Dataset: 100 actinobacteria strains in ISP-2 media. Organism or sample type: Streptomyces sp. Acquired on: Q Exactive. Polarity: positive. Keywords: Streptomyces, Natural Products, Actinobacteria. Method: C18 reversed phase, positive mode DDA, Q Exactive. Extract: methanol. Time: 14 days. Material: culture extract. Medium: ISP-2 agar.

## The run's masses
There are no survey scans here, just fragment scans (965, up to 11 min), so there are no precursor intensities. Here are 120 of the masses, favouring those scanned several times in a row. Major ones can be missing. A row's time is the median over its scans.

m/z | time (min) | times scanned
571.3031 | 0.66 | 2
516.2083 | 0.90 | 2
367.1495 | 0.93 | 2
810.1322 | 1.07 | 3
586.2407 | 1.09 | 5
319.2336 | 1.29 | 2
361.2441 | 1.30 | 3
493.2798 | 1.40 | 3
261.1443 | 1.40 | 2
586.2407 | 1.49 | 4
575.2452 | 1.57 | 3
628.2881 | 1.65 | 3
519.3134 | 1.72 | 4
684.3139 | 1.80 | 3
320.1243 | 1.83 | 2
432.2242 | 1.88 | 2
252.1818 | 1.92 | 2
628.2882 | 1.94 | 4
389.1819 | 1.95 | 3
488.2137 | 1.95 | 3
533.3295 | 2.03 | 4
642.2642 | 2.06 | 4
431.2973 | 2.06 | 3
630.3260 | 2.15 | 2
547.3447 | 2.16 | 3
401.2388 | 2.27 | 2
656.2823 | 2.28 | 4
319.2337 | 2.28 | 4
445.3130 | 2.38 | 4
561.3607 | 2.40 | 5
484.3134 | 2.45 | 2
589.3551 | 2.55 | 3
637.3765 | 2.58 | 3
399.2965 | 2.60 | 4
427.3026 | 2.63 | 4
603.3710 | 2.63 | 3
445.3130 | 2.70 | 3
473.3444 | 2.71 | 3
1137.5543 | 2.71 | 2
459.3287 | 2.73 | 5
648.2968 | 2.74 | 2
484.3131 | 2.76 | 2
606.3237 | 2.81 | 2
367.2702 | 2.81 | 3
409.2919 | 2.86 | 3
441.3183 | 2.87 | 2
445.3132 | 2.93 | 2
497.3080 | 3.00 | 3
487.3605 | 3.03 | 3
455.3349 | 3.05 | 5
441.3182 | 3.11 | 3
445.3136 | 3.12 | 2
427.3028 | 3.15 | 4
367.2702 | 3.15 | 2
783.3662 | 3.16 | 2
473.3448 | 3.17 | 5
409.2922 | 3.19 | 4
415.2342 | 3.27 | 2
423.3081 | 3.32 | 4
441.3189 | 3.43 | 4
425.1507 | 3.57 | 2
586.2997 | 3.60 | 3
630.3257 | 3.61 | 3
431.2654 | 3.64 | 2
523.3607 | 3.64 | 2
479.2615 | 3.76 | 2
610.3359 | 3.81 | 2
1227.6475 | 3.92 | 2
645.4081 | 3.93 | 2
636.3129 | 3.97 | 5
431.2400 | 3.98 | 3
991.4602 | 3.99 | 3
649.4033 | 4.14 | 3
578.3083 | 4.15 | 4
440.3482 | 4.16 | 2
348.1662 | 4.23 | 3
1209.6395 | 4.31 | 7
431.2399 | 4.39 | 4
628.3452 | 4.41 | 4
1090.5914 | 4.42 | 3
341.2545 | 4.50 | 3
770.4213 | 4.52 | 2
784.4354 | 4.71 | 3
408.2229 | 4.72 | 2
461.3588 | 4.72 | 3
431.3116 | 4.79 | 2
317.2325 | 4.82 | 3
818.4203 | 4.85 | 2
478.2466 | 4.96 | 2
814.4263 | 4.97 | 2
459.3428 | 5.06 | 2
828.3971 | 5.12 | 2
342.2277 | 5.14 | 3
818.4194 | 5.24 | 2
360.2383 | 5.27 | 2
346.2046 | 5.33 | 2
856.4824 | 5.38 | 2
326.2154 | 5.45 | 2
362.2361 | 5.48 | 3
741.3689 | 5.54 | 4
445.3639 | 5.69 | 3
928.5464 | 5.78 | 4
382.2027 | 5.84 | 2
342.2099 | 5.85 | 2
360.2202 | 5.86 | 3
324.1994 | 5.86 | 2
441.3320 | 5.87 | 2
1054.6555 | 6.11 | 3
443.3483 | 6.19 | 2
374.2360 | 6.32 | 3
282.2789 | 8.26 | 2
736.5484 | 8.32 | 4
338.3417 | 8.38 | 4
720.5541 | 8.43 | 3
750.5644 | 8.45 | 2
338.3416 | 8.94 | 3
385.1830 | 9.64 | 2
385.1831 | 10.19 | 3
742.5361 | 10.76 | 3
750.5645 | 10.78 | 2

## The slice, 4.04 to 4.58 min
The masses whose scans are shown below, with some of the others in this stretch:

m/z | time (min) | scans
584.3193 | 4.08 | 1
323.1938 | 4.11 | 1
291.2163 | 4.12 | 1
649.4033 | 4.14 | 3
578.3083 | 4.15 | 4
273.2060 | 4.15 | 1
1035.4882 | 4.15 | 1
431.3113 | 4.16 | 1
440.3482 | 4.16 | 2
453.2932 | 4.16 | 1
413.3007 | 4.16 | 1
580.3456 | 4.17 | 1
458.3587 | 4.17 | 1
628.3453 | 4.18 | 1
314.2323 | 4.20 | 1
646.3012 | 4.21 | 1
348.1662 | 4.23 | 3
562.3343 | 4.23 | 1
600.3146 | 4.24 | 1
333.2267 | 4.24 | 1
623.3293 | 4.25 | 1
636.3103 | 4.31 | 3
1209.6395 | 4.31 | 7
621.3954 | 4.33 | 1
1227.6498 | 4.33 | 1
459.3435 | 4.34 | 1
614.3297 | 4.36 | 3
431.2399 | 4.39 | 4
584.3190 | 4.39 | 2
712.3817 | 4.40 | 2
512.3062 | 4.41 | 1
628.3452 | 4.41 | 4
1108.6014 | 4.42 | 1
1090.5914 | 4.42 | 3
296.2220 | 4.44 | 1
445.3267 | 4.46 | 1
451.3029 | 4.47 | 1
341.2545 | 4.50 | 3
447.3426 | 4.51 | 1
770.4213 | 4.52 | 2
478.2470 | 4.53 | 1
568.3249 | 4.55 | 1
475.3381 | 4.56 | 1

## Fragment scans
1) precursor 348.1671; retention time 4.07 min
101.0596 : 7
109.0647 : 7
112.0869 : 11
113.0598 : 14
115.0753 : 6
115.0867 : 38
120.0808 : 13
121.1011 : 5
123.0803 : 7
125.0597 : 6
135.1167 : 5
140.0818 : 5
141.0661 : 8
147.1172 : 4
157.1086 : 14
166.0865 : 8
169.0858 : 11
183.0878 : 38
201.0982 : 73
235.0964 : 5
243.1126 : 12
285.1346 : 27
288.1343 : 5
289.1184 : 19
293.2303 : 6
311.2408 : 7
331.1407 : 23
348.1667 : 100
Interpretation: Likely formula C16H21N5O4 ([M+H]+, ion C16H22N5O4+).
Annotated peaks:
m/z 101.0596 C5H9O2+
m/z 109.0647 C7H9O+
m/z 112.0869 C5H10N3+
m/z 113.0598 C6H9O2+
m/z 115.0753 C6H11O2+
m/z 115.0867 C5H11N2O+
m/z 120.0808 C8H10N+
m/z 121.1011 C9H13+
m/z 123.0803 C8H11O+
m/z 125.0597 C7H9O2+
m/z 135.1167 C10H15+
m/z 140.0818 C6H10N3O+
m/z 141.0661 C6H9N2O2+
m/z 147.1172 C11H15+
m/z 157.1086 C6H13N4O+
m/z 166.0865 C9H12NO2+
m/z 169.0858 C9H13O3+
m/z 183.0878 C7H11N4O2+
m/z 201.0982 C7H13N4O3+
m/z 235.0964 C13H15O4+
m/z 243.1126 C14H15N2O2+
m/z 285.1346 C15H17N4O2+
m/z 288.1343 C15H18N3O3+
m/z 289.1184 C15H17N2O4+
m/z 331.1407 C16H19N4O4+
m/z 348.1667 C16H22N5O4+ (precursor)

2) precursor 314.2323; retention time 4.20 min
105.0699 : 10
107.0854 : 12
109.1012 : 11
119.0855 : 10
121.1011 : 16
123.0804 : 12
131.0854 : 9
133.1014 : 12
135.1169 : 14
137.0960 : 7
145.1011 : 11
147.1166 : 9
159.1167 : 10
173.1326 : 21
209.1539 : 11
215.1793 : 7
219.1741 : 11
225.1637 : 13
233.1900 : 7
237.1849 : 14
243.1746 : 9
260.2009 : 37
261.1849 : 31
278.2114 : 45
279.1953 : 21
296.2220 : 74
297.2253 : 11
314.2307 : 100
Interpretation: The ion is C17H32NO4+.
Annotated peaks:
m/z 105.0699 C8H9+
m/z 107.0854 C8H11+
m/z 109.1012 C8H13+
m/z 119.0855 C9H11+
m/z 121.1011 C9H13+
m/z 123.0804 C8H11O+
m/z 131.0854 C10H11+
m/z 133.1014 C10H13+
m/z 135.1169 C10H15+
m/z 137.0960 C9H13O+
m/z 145.1011 C11H13+
m/z 147.1166 C11H15+
m/z 159.1167 C12H15+
m/z 209.1539 C13H21O2+
m/z 215.1793 C16H23+
m/z 219.1741 C15H23O+
m/z 225.1637 C17H21+
m/z 233.1900 C16H25O+
m/z 237.1849 C15H25O2+
m/z 243.1746 C17H23O+
m/z 260.2009 C17H26NO+
m/z 261.1849 C17H25O2+
m/z 278.2114 C17H28NO2+
m/z 279.1953 C17H27O3+
m/z 296.2220 C17H30NO3+
m/z 314.2307 C17H32NO4+ (precursor)

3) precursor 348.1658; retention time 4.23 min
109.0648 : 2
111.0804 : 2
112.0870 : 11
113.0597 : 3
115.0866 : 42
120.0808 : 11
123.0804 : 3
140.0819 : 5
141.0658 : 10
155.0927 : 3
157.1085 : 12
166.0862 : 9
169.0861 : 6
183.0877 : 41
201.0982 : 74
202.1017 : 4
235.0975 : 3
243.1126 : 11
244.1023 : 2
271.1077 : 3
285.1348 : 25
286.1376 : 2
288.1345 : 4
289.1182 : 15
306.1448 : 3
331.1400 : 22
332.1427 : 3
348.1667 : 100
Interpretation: Likely formula C16H21N5O4 ([M+H]+, ion C16H22N5O4+).
Annotated peaks:
m/z 112.0870 C5H10N3+
m/z 115.0866 C5H11N2O+
m/z 120.0808 C8H10N+
m/z 140.0819 C6H10N3O+
m/z 141.0658 C6H9N2O2+
m/z 157.1085 C6H13N4O+
m/z 166.0862 C9H12NO2+
m/z 169.0861 C9H13O3+
m/z 183.0877 C7H11N4O2+
m/z 201.0982 C7H13N4O3+
m/z 243.1126 C14H15N2O2+
m/z 285.1348 C15H17N4O2+
m/z 288.1345 C15H18N3O3+
m/z 289.1182 C15H17N2O4+
m/z 306.1448 C15H20N3O4+
m/z 331.1400 C16H19N4O4+
m/z 348.1667 C16H22N5O4+ (precursor)

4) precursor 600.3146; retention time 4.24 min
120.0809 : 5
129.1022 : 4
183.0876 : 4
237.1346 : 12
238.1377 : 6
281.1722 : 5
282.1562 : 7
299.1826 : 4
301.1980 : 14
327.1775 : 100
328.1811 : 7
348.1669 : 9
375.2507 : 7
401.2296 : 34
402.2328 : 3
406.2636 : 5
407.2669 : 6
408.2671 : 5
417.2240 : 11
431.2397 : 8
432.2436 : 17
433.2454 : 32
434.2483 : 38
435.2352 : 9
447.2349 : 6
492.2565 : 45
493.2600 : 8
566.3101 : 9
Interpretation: Fragments with one fitting formula: 120.0809 C8H10N+. Ranked ion formulas (unconfirmed): C31H47NNaO9+, score 0.20. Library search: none.

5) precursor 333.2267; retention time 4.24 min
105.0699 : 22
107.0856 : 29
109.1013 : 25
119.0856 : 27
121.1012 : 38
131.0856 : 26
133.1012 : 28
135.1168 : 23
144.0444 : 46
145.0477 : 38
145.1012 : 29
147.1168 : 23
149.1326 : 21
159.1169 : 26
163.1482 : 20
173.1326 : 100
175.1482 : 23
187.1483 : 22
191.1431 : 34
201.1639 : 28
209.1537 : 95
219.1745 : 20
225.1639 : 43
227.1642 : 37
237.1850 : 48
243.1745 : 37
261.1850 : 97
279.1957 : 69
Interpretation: Neutral losses: 3 H2O to 279.1957. Fragments with one fitting formula: 173.1326 C13H17+, 163.1482 C12H19+, 159.1169 C12H15+, 149.1326 C11H17+, 145.1012 C11H13+, 133.1012 C10H13+, 131.0856 C10H11+, 121.1012 C9H13+, 119.0856 C9H11+, 109.1013 C8H13+, 107.0856 C8H11+, 105.0699 C8H9+. Ranked ion formulas (unconfirmed): C17H33O6+, score 0.17. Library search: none.

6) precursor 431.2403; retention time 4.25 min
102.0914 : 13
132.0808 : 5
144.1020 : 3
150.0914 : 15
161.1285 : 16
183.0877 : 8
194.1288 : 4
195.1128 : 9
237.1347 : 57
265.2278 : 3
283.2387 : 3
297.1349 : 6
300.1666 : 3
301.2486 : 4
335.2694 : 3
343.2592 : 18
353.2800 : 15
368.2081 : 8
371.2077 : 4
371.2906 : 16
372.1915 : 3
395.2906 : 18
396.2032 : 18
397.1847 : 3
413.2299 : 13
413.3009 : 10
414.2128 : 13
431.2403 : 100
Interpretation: Best ion formula, uncertain: C21H31N6O4+.
Annotated peaks:
m/z 102.0914 C5H12NO+
m/z 132.0808 C9H10N+
m/z 144.1020 C7H14NO2+
m/z 150.0914 C9H12NO+
m/z 161.1285 C7H17N2O2+
m/z 183.0877 C7H11N4O2+
m/z 194.1288 C10H16N3O+
m/z 195.1128 C10H15N2O2+
m/z 237.1347 C11H17N4O2+
m/z 297.1349 C16H17N4O2+
m/z 300.1666 C12H22N5O4+
m/z 343.2592 C19H31N6+
m/z 368.2081 C20H26N5O2+
m/z 371.2077 C20H27N4O3+
m/z 372.1915 C20H26N3O4+
m/z 396.2032 C21H26N5O3+
m/z 413.2299 C21H29N6O3+
m/z 414.2128 C21H28N5O4+
m/z 431.2403 C21H31N6O4+ (precursor)

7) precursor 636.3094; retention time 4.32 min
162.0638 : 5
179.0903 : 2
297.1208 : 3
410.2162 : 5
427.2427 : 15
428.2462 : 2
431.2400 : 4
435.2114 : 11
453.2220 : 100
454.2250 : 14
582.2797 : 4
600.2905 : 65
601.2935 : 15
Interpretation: Likely formula C30H45N5O8S ([M+H]+, ion C30H46N5O8S+). This scan alone may not settle the call.
Annotated peaks:
m/z 435.2114 C22H31N2O7+

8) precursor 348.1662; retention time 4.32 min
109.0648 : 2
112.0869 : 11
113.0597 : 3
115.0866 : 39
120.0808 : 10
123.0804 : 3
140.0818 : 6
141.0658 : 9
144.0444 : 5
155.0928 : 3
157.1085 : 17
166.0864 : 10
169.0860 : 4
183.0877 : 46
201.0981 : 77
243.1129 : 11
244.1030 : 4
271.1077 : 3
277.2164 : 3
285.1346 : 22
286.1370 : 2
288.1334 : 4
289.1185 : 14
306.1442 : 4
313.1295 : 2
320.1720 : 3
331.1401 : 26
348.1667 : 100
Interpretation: Likely formula C16H21N5O4 ([M+H]+, ion C16H22N5O4+).
Annotated peaks:
m/z 112.0869 C5H10N3+
m/z 113.0597 C6H9O2+
m/z 115.0866 C5H11N2O+
m/z 120.0808 C8H10N+
m/z 123.0804 C8H11O+
m/z 140.0818 C6H10N3O+
m/z 141.0658 C6H9N2O2+
m/z 144.0444 C9H6NO+
m/z 157.1085 C6H13N4O+
m/z 166.0864 C9H12NO2+
m/z 169.0860 C9H13O3+
m/z 183.0877 C7H11N4O2+
m/z 201.0981 C7H13N4O3+
m/z 243.1129 C14H15N2O2+
m/z 244.1030 C8H14N5O4+
m/z 285.1346 C15H17N4O2+
m/z 288.1334 C15H18N3O3+
m/z 289.1185 C15H17N2O4+
m/z 306.1442 C15H20N3O4+
m/z 320.1720 C15H22N5O3+
m/z 331.1401 C16H19N4O4+
m/z 348.1667 C16H22N5O4+ (precursor)

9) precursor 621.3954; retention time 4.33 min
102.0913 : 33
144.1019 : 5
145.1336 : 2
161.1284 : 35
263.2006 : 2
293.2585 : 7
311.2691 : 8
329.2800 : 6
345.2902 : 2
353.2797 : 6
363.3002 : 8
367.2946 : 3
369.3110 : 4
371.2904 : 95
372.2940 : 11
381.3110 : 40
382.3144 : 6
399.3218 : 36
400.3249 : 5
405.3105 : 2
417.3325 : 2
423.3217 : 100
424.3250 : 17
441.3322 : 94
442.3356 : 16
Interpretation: Neutral losses: C6H12O6 to 441.3322. Fragments with one fitting formula: 144.1019 C7H14NO2+. No confident formula. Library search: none.

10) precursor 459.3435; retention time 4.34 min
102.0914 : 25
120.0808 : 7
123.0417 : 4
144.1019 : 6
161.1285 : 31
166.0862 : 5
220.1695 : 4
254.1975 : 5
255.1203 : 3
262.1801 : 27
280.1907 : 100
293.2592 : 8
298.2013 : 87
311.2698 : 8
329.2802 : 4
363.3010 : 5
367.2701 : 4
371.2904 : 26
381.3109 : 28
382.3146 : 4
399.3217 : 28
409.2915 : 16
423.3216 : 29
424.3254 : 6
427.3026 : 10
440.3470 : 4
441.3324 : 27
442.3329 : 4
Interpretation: Neutral losses: H2O to 441.3324, 2 H2O to 423.3216, C2H4O2 to 399.3217. Ranked ion formulas (unconfirmed): C24H47N2O6+, score 0.78. If right, neutral C24H46N2O6, [M+H]+. Under C24H47N2O6+: fragments: 441.3324 C24H45N2O5+, 423.3216 C24H43N2O4+, 399.3217 C22H43N2O4+, 381.3109 C22H41N2O3+, 371.2904 C20H39N2O4+, 363.3010 C22H39N2O2+, 311.2698 C18H35N2O2+, 298.2013 C16H28NO4+, 293.2592 C18H33N2O+, 220.1695 C14H22NO+, 166.0862 C9H12NO2+, 161.1285 C7H17N2O2+, 144.1019 C7H14NO2+, 120.0808 C8H10N+, 102.0914 C5H12NO+. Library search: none.

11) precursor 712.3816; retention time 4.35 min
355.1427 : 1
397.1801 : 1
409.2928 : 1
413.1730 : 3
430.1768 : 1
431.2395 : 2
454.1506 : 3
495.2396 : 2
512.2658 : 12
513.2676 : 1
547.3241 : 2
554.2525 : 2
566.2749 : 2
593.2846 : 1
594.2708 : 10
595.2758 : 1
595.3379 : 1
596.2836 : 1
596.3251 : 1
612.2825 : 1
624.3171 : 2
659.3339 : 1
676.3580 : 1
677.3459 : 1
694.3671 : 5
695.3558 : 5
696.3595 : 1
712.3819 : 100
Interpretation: Neutral losses: NH3 to 695.3558. Ranked ion formulas (unconfirmed): C38H54N3O10+, score 0.29; C39H58N3O5S2+, score 0.10. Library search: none.

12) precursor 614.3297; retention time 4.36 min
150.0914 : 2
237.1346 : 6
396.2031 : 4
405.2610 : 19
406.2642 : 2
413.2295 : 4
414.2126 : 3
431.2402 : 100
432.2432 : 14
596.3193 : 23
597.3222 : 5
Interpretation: Best ion formula, uncertain: C30H44N7O7+.
Annotated peaks:
m/z 431.2402 C21H31N6O4+
m/z 596.3193 C30H42N7O6+

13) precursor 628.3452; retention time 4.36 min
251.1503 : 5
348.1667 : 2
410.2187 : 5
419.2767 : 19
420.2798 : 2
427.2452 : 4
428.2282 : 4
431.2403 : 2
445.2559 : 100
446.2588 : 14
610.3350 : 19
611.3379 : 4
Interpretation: Best ion formula, uncertain: C31H46N7O7+.
Annotated peaks:
m/z 445.2559 C22H33N6O4+
m/z 610.3350 C31H44N7O6+

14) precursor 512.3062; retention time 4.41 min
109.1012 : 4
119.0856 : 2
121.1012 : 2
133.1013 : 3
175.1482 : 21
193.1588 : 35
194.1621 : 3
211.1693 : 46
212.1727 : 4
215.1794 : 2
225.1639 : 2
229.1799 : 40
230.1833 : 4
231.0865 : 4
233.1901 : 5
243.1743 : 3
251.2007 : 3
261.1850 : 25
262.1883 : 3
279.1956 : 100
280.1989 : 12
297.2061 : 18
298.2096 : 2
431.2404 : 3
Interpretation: Best ion formula, uncertain: C23H46NO11+.
Annotated peaks:
m/z 109.1012 C8H13+
m/z 175.1482 C13H19+
m/z 193.1588 C13H21O+
m/z 211.1693 C13H23O2+
m/z 229.1799 C13H25O3+
m/z 233.1901 C16H25O+
m/z 261.1850 C17H25O2+
m/z 279.1956 C17H27O3+

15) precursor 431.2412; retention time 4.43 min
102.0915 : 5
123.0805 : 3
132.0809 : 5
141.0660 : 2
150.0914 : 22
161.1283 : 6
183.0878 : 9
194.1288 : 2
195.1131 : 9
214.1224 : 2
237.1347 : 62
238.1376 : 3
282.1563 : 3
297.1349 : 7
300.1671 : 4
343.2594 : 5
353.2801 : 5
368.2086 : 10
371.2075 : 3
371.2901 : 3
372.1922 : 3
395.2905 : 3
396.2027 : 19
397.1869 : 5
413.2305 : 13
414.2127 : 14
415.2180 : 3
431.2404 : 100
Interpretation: Best ion formula, uncertain: C21H31N6O4+.
Annotated peaks:
m/z 102.0915 C5H12NO+
m/z 123.0805 C8H11O+
m/z 132.0809 C9H10N+
m/z 150.0914 C9H12NO+
m/z 161.1283 C7H17N2O2+
m/z 183.0878 C7H11N4O2+
m/z 195.1131 C10H15N2O2+
m/z 237.1347 C11H17N4O2+
m/z 282.1563 C12H20N5O3+
m/z 297.1349 C16H17N4O2+
m/z 300.1671 C12H22N5O4+
m/z 343.2594 C19H31N6+
m/z 368.2086 C20H26N5O2+
m/z 371.2075 C20H27N4O3+
m/z 372.1922 C20H26N3O4+
m/z 396.2027 C21H26N5O3+
m/z 413.2305 C21H29N6O3+
m/z 414.2127 C21H28N5O4+
m/z 431.2404 C21H31N6O4+ (precursor)

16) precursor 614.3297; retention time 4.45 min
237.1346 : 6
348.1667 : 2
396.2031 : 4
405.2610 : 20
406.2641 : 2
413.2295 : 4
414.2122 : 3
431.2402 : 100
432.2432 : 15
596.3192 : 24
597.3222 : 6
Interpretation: Best ion formula, uncertain: C30H44N7O7+.
Annotated peaks:
m/z 431.2402 C21H31N6O4+
m/z 596.3192 C30H42N7O6+

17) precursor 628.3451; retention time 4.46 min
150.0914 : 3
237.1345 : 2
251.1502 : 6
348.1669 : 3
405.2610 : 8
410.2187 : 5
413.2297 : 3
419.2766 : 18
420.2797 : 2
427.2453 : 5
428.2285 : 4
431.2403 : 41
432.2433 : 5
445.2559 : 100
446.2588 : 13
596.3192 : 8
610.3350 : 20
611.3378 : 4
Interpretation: Best ion formula, uncertain: C31H46N7O7+.
Annotated peaks:
m/z 428.2285 C22H30N5O4+
m/z 431.2403 C21H31N6O4+
m/z 445.2559 C22H33N6O4+
m/z 596.3192 C30H42N7O6+
m/z 610.3350 C31H44N7O6+

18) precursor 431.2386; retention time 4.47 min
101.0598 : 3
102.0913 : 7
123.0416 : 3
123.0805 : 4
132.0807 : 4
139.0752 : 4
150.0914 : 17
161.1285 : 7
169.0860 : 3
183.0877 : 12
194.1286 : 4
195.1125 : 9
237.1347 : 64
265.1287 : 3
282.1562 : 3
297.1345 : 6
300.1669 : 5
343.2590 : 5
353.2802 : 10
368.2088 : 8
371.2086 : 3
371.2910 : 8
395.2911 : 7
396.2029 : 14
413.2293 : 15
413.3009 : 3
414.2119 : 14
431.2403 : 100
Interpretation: Best ion formula, uncertain: C21H31N6O4+.
Annotated peaks:
m/z 101.0598 C5H9O2+
m/z 102.0913 C5H12NO+
m/z 123.0805 C8H11O+
m/z 132.0807 C9H10N+
m/z 139.0752 C8H11O2+
m/z 150.0914 C9H12NO+
m/z 161.1285 C7H17N2O2+
m/z 169.0860 C9H13O3+
m/z 183.0877 C7H11N4O2+
m/z 194.1286 C10H16N3O+
m/z 195.1125 C10H15N2O2+
m/z 237.1347 C11H17N4O2+
m/z 265.1287 C12H17N4O3+
m/z 282.1562 C12H20N5O3+
m/z 297.1345 C16H17N4O2+
m/z 300.1669 C12H22N5O4+
m/z 343.2590 C19H31N6+
m/z 368.2088 C20H26N5O2+
m/z 371.2086 C20H27N4O3+
m/z 396.2029 C21H26N5O3+
m/z 413.2293 C21H29N6O3+
m/z 414.2119 C21H28N5O4+
m/z 431.2403 C21H31N6O4+ (precursor)

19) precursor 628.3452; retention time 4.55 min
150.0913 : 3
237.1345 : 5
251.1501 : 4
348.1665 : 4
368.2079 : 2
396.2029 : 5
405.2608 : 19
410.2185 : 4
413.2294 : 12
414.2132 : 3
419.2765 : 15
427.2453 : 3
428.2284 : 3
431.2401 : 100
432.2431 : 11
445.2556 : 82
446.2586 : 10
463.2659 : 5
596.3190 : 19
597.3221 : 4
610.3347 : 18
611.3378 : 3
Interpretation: Best ion formula, uncertain: C31H46N7O7+. Likely class: Carboxylic acids and derivatives.
Annotated peaks:
m/z 431.2401 C21H31N6O4+
m/z 445.2556 C22H33N6O4+
m/z 463.2659 C22H35N6O5+
m/z 596.3190 C30H42N7O6+
m/z 610.3347 C31H44N7O6+

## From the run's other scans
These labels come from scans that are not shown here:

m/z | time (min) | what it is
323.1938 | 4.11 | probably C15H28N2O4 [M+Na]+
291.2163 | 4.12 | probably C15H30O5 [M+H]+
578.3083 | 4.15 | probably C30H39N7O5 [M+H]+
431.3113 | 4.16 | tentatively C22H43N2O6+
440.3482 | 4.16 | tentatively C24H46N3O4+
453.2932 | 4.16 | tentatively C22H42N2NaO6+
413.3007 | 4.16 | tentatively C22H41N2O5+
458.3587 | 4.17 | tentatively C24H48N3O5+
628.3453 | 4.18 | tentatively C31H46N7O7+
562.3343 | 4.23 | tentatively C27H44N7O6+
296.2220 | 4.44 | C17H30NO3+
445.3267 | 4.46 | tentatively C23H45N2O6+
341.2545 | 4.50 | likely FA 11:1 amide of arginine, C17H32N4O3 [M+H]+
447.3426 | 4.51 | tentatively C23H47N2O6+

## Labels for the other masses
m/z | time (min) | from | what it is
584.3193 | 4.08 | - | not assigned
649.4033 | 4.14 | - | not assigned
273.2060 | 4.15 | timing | probably [M+H-H2O]+ of the molecule that gives 291.2163 (C15H30O5)
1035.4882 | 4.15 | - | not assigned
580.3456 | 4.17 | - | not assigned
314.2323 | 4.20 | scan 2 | C17H32NO4+
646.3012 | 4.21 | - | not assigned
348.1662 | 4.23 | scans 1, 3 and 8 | probably C16H21N5O4 [M+H]+
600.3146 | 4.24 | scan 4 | not assigned
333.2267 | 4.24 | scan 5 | not assigned
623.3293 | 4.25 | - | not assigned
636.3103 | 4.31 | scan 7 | probably C30H45N5O8S [M+H]+
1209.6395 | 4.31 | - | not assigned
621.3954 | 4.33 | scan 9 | not assigned
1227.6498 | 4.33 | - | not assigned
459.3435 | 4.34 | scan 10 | not assigned
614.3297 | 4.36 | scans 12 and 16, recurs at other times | tentatively C30H44N7O7+ (perhaps background, or a peak's tail)
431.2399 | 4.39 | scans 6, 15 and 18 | tentatively C21H31N6O4+
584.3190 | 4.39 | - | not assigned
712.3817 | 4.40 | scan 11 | not assigned
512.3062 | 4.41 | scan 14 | tentatively C23H46NO11+
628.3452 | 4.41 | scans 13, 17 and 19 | tentatively C31H46N7O7+
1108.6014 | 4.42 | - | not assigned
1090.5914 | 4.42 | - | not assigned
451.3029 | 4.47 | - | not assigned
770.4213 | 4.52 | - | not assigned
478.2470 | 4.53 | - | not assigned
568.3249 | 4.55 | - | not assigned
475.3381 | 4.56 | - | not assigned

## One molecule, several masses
- At 4.12 min, 2 masses probably come from one molecule, C15H30O5: 291.2163 [M+H]+ and 273.2060 [M+H-H2O]+.